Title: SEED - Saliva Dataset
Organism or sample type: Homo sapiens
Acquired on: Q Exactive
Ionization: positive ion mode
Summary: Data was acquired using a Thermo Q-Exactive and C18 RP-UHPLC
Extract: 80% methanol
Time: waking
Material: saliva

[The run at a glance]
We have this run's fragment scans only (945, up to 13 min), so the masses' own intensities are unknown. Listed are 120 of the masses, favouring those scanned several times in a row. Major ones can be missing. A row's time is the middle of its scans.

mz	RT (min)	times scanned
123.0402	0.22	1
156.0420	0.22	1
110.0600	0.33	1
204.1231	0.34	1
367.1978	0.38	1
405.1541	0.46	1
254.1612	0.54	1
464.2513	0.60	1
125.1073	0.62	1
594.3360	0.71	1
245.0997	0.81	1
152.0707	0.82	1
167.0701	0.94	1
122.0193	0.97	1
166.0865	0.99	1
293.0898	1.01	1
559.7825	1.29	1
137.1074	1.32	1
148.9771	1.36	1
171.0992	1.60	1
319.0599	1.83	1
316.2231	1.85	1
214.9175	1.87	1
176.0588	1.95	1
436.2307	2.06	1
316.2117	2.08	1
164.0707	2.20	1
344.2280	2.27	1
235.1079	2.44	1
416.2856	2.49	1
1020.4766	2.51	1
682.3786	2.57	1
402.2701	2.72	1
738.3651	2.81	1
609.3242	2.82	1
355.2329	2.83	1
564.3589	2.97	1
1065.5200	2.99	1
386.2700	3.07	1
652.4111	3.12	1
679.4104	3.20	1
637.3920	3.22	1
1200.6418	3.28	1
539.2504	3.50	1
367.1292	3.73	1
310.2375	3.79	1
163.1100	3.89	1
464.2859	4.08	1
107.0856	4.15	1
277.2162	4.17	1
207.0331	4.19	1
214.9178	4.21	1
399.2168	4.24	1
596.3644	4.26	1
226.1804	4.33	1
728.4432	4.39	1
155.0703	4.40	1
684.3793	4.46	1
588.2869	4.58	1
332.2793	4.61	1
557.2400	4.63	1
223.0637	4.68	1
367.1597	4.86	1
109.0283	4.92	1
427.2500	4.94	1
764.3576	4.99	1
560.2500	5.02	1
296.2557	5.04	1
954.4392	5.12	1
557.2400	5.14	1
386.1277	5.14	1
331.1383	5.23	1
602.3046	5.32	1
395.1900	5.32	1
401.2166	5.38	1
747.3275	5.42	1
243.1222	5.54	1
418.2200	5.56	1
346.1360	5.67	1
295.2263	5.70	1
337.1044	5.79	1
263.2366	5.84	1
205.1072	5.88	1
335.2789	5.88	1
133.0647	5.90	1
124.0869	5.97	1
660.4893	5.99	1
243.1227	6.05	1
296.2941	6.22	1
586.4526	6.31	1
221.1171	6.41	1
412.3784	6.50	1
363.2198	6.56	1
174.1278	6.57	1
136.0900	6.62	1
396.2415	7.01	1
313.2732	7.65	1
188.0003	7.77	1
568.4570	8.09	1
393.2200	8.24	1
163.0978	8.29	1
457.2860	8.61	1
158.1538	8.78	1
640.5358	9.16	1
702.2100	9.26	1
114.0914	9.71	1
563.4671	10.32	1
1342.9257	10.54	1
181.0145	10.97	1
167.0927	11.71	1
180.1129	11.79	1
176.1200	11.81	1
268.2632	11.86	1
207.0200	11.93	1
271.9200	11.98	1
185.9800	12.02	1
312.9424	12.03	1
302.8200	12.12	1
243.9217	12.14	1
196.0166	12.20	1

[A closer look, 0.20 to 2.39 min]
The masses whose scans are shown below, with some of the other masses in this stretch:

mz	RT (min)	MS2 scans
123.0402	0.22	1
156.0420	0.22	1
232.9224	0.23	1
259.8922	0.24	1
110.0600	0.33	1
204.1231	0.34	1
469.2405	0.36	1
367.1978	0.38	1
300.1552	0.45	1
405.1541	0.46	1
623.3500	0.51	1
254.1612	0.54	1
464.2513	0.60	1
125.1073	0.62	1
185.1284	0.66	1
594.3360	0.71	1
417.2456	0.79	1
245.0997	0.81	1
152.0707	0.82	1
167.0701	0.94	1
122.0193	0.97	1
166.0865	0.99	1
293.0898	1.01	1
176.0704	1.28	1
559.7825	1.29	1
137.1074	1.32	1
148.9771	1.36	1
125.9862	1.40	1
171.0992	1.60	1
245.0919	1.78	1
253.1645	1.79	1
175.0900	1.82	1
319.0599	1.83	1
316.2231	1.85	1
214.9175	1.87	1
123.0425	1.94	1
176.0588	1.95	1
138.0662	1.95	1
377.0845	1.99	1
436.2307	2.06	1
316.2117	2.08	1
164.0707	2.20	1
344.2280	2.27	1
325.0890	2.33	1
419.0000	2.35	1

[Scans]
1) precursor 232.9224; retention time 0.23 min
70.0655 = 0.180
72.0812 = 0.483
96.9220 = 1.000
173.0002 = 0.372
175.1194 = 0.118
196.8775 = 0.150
Unknown.

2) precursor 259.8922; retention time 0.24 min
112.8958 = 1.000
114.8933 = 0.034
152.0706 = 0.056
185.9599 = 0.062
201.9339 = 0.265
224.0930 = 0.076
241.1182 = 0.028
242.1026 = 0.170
Reads as inorganic or metal-containing ion. (p = 0.80)

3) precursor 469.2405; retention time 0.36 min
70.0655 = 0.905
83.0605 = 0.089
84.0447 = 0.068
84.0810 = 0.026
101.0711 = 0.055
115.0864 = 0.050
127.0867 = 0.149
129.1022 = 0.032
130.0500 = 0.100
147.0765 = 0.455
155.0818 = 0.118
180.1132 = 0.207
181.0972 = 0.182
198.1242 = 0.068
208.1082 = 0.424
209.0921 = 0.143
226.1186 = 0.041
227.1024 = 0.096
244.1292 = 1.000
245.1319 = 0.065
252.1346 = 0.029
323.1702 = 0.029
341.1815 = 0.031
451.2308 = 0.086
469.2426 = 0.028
C20H33N6O7+; most likely C20H32N6O7 as [M+H]+. No structure assigned. (p = 1.00). Class: Polypeptides.
Peaks: m/z 70.0655 C4H8N+; m/z 83.0605 C4H7N2+; m/z 84.0447 C4H6NO+; m/z 101.0711 C4H9N2O+; m/z 115.0864 C5H11N2O+; m/z 127.0867 C6H11N2O+; m/z 130.0500 C5H8NO3+; m/z 147.0765 C5H11N2O3+; m/z 155.0818 C7H11N2O2+; m/z 180.1132 C9H14N3O+; m/z 181.0972 C9H13N2O2+; m/z 198.1242 C9H16N3O2+; m/z 208.1082 C10H14N3O2+; m/z 209.0921 C10H13N2O3+; m/z 226.1186 C10H16N3O3+; m/z 227.1024 C10H15N2O4+; m/z 244.1292 C10H18N3O4+; m/z 451.2308 C20H31N6O6+; m/z 469.2426 precursor
Ranked candidates for C20H32N6O7 [M+H]+: NC(=O)CCC(N)C(=O)N1CCCC1C(=O)N1CCCC1C(=O)NC(CCC(N)=O)C(=O)O (in silico): 0.22; none of these: 0.78

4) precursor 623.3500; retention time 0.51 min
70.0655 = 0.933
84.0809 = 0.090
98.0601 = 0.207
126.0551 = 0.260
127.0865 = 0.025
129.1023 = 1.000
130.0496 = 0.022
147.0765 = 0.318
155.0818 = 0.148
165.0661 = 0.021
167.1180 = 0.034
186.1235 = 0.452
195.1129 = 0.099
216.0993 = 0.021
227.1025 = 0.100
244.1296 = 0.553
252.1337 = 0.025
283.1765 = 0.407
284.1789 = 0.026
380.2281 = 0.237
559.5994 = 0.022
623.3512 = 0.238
C28H47N8O8+; most likely C28H46N8O8 as [M+H]+. No structure assigned. (p = 0.99). Class: Polypeptides.
Peaks: m/z 70.0655 C4H8N+; m/z 84.0809 C5H10N+; m/z 98.0601 C5H8NO+; m/z 126.0551 C6H8NO2+; m/z 129.1023 C6H13N2O+; m/z 147.0765 C5H11N2O3+; m/z 155.0818 C7H11N2O2+; m/z 186.1235 C8H16N3O2+; m/z 195.1129 C10H15N2O2+; m/z 227.1025 C10H15N2O4+; m/z 623.3512 precursor
Ranked candidates for C28H46N8O8 [M+H]+: NCCCCC(NC(=O)CNC(=O)C1CCCN1C(=O)C1CCCN1)C(=O)N1CCCC1C(=O)NC(CCC(N)=O)C(=O)O (in silico): 0.15; none of these: 0.85

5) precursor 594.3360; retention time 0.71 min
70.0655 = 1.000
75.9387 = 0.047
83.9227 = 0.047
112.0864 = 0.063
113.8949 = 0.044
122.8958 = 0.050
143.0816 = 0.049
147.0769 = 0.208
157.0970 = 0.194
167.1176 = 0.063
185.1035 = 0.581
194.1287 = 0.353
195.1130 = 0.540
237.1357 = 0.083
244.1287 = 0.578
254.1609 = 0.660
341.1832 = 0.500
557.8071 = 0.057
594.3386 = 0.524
C26H44N9O7+; most likely C26H43N9O7 as [M+H]+. No structure assigned. (p = 0.99). Class: Polypeptides.
Peaks: m/z 70.0655 C4H8N+; m/z 112.0864 C5H10N3+; m/z 143.0816 C6H11N2O2+; m/z 147.0769 C5H11N2O3+; m/z 157.0970 C7H13N2O2+; m/z 167.1176 C9H15N2O+; m/z 185.1035 C7H13N4O2+; m/z 194.1287 C10H16N3O+; m/z 195.1130 C10H15N2O2+; m/z 237.1357 C11H17N4O2+; m/z 244.1287 C10H18N3O4+; m/z 594.3386 precursor
Ranked candidates for C26H43N9O7 [M+H]+: N=C(N)NCCCC(NC(=O)C1CCCN1)C(=O)N1CCCC1C(=O)N1CCCC1C(=O)NC(CCC(N)=O)C(=O)O (in silico): 0.22; none of these: 0.78

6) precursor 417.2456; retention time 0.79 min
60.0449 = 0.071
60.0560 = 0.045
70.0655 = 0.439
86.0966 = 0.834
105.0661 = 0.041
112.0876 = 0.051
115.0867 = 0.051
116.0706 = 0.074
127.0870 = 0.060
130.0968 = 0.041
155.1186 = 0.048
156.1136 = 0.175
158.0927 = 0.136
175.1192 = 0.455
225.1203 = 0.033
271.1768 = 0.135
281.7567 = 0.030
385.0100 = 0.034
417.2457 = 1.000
C17H33N6O6+; most likely C17H32N6O6 as [M+H]+. No structure assigned. (p = 0.98). Class: Polypeptides.
Peaks: m/z 60.0449 C2H6NO+; m/z 70.0655 C4H8N+; m/z 86.0966 C5H12N+; m/z 105.0661 C3H9N2O2+; m/z 112.0876 C5H10N3+; m/z 115.0867 C5H11N2O+; m/z 116.0706 C5H10NO2+; m/z 127.0870 C6H11N2O+; m/z 130.0968 C5H12N3O+; m/z 155.1186 C8H15N2O+; m/z 156.1136 C7H14N3O+; m/z 158.0927 C6H12N3O2+; m/z 175.1192 C6H15N4O2+; m/z 271.1768 C12H23N4O3+; m/z 417.2457 precursor

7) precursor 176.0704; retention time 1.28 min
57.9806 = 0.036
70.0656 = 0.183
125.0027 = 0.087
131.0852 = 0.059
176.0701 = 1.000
Ion formula probably C10H10NO2+.

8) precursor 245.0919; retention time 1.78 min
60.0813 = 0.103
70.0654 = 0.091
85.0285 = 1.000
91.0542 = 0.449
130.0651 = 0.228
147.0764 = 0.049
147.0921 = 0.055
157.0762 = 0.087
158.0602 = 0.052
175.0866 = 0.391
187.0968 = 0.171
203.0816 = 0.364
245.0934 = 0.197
Composition C13H13N2O3+; not identified further. (p = 0.99).
Peaks: m/z 70.0654 C4H8N+; m/z 85.0285 C4H5O2+; m/z 91.0542 C7H7+; m/z 130.0651 C9H8N+; m/z 147.0921 C9H11N2+; m/z 157.0762 C10H9N2+; m/z 158.0602 C10H8NO+; m/z 175.0866 C10H11N2O+; m/z 203.0816 C11H11N2O2+; m/z 245.0934 precursor
Ranked candidates for C13H12N2O3 [M+H]+: 1-acetyl-3-benzylidenepiperazine-2,5-dione, CC(=O)N1CC(=O)NC(=Cc2ccccc2)C1=O: 0.48; none of these: 0.52

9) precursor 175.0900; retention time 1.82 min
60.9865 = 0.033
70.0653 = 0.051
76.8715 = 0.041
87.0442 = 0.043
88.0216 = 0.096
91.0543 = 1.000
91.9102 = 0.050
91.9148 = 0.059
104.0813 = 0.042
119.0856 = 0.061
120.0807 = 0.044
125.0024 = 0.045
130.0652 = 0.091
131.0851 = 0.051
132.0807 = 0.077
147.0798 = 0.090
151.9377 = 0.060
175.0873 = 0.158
By mass alone: 70.0653 C4H8N+.

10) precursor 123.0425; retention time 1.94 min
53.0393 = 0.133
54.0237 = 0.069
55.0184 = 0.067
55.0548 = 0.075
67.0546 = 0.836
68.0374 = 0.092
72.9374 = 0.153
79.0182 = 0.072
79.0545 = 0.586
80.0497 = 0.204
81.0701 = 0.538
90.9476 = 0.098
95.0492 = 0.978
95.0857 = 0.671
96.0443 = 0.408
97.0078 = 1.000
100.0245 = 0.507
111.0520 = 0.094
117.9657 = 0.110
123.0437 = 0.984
By mass alone: 95.0492 C6H7O+, 79.0545 C6H7+, 79.0182 C5H3O+, 67.0546 C5H7+, 55.0548 C4H7+, 55.0184 C3H3O+, 53.0393 C4H5+.

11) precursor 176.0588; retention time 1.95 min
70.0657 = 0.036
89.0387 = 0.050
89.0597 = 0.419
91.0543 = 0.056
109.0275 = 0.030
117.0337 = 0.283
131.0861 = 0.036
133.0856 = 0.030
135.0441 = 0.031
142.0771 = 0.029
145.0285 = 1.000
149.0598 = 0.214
Not annotated.

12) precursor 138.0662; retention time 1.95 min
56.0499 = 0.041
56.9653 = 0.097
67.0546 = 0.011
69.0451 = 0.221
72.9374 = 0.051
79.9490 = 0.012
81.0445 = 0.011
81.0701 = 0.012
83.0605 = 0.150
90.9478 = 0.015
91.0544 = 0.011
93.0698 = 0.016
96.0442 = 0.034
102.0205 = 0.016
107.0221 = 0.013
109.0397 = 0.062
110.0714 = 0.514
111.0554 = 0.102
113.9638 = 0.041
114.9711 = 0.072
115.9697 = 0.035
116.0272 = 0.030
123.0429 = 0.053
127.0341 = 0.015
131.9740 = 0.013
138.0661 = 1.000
Composition C6H8N3O+; not identified further. (p = 1.00).
Peaks: m/z 56.0499 C3H6N+; m/z 69.0451 C3H5N2+; m/z 83.0605 C4H7N2+; m/z 96.0442 C5H6NO+; m/z 109.0397 C5H5N2O+; m/z 110.0714 C5H8N3+; m/z 111.0554 C5H7N2O+; m/z 123.0429 C5H5N3O+•; m/z 138.0661 precursor

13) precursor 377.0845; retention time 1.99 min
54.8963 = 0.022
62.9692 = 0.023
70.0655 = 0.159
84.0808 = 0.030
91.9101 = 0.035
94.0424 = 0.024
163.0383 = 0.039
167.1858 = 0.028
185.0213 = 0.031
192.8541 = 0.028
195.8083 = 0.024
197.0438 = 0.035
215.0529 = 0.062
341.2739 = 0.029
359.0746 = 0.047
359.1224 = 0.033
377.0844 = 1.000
Losses from the precursor: H2O to 359.0746. By mass alone: 84.0808 C5H10N+, 70.0655 C4H8N+. Often a marker: 84.0808 (lysine or pipecolate immonium), 70.0655 (proline immonium); isomers are possible.

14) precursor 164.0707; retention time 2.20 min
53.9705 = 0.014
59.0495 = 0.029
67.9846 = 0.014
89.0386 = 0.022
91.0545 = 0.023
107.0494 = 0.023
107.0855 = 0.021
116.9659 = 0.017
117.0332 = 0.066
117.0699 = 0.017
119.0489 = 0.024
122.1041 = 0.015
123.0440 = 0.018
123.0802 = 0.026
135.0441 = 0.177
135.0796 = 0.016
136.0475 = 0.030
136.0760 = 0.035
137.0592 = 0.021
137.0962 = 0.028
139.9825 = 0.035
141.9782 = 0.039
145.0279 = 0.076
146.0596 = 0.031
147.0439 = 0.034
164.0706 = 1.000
C9H10NO2+; most likely C9H9NO2 as [M+H]+. No structure assigned. This scan alone may not settle the call. (p = 0.76).
Peaks: m/z 59.0495 C3H7O+; m/z 89.0386 C7H5+; m/z 91.0545 C7H7+; m/z 107.0494 C7H7O+; m/z 117.0332 C8H5O+; m/z 119.0489 C8H7O+; m/z 123.0440 C7H7O2+; m/z 135.0441 C8H7O2+; m/z 136.0760 C8H10NO+; m/z 137.0592 C8H9O2+; m/z 146.0596 C9H8NO+; m/z 147.0439 C9H7O2+; m/z 164.0706 precursor

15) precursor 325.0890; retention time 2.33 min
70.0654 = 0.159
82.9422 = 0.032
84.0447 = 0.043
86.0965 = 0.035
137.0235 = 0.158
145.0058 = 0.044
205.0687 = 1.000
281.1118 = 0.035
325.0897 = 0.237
By mass alone: 70.0654 C4H8N+. Often a marker: 70.0654 (proline immonium); isomers are possible.

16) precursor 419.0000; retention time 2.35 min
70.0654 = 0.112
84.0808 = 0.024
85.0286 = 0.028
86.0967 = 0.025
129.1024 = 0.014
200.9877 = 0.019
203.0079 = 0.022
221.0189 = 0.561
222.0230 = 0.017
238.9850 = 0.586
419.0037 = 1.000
Formula candidates: C15H17BrClN2O5+, score 0.29; C10H13KN4O10P+, score 0.10. By mass alone: 70.0654 C4H8N+. Often a marker: 70.0654 (proline immonium); isomers are possible.

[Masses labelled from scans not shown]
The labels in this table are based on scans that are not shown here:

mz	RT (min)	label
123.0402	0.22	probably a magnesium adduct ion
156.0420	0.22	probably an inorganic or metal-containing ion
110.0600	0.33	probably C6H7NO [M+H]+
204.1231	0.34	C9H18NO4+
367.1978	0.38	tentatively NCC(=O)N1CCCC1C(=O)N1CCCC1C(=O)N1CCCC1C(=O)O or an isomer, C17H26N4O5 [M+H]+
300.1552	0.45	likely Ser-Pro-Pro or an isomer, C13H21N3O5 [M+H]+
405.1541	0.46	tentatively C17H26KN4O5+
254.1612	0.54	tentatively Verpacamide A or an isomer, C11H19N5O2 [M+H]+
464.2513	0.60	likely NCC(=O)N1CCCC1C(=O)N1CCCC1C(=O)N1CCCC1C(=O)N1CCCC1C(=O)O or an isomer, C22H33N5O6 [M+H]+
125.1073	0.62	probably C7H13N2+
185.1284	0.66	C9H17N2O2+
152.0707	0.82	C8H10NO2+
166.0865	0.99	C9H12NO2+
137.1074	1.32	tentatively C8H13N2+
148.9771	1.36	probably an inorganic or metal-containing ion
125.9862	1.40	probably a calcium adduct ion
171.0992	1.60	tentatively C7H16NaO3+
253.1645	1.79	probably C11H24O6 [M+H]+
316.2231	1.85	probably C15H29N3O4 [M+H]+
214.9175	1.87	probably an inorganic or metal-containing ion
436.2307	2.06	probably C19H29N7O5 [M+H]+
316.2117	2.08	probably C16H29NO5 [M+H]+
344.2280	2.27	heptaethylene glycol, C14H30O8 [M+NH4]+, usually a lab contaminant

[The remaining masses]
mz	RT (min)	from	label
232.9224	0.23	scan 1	not assigned
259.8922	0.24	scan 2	probably an inorganic or metal-containing ion
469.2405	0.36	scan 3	probably C20H32N6O7 [M+H]+
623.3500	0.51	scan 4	probably C28H46N8O8 [M+H]+
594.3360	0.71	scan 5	probably C26H43N9O7 [M+H]+
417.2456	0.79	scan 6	probably C17H32N6O6 [M+H]+
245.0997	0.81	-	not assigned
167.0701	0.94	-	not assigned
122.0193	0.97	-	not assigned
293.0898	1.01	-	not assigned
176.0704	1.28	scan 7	tentatively C10H10NO2+
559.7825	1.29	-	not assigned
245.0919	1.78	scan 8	C13H13N2O3+
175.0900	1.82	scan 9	not assigned
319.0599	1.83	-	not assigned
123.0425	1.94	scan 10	not assigned
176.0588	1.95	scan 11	not assigned
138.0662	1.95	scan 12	C6H8N3O+
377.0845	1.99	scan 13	not assigned
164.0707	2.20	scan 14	probably C9H9NO2 [M+H]+
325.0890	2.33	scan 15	not assigned
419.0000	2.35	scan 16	not assigned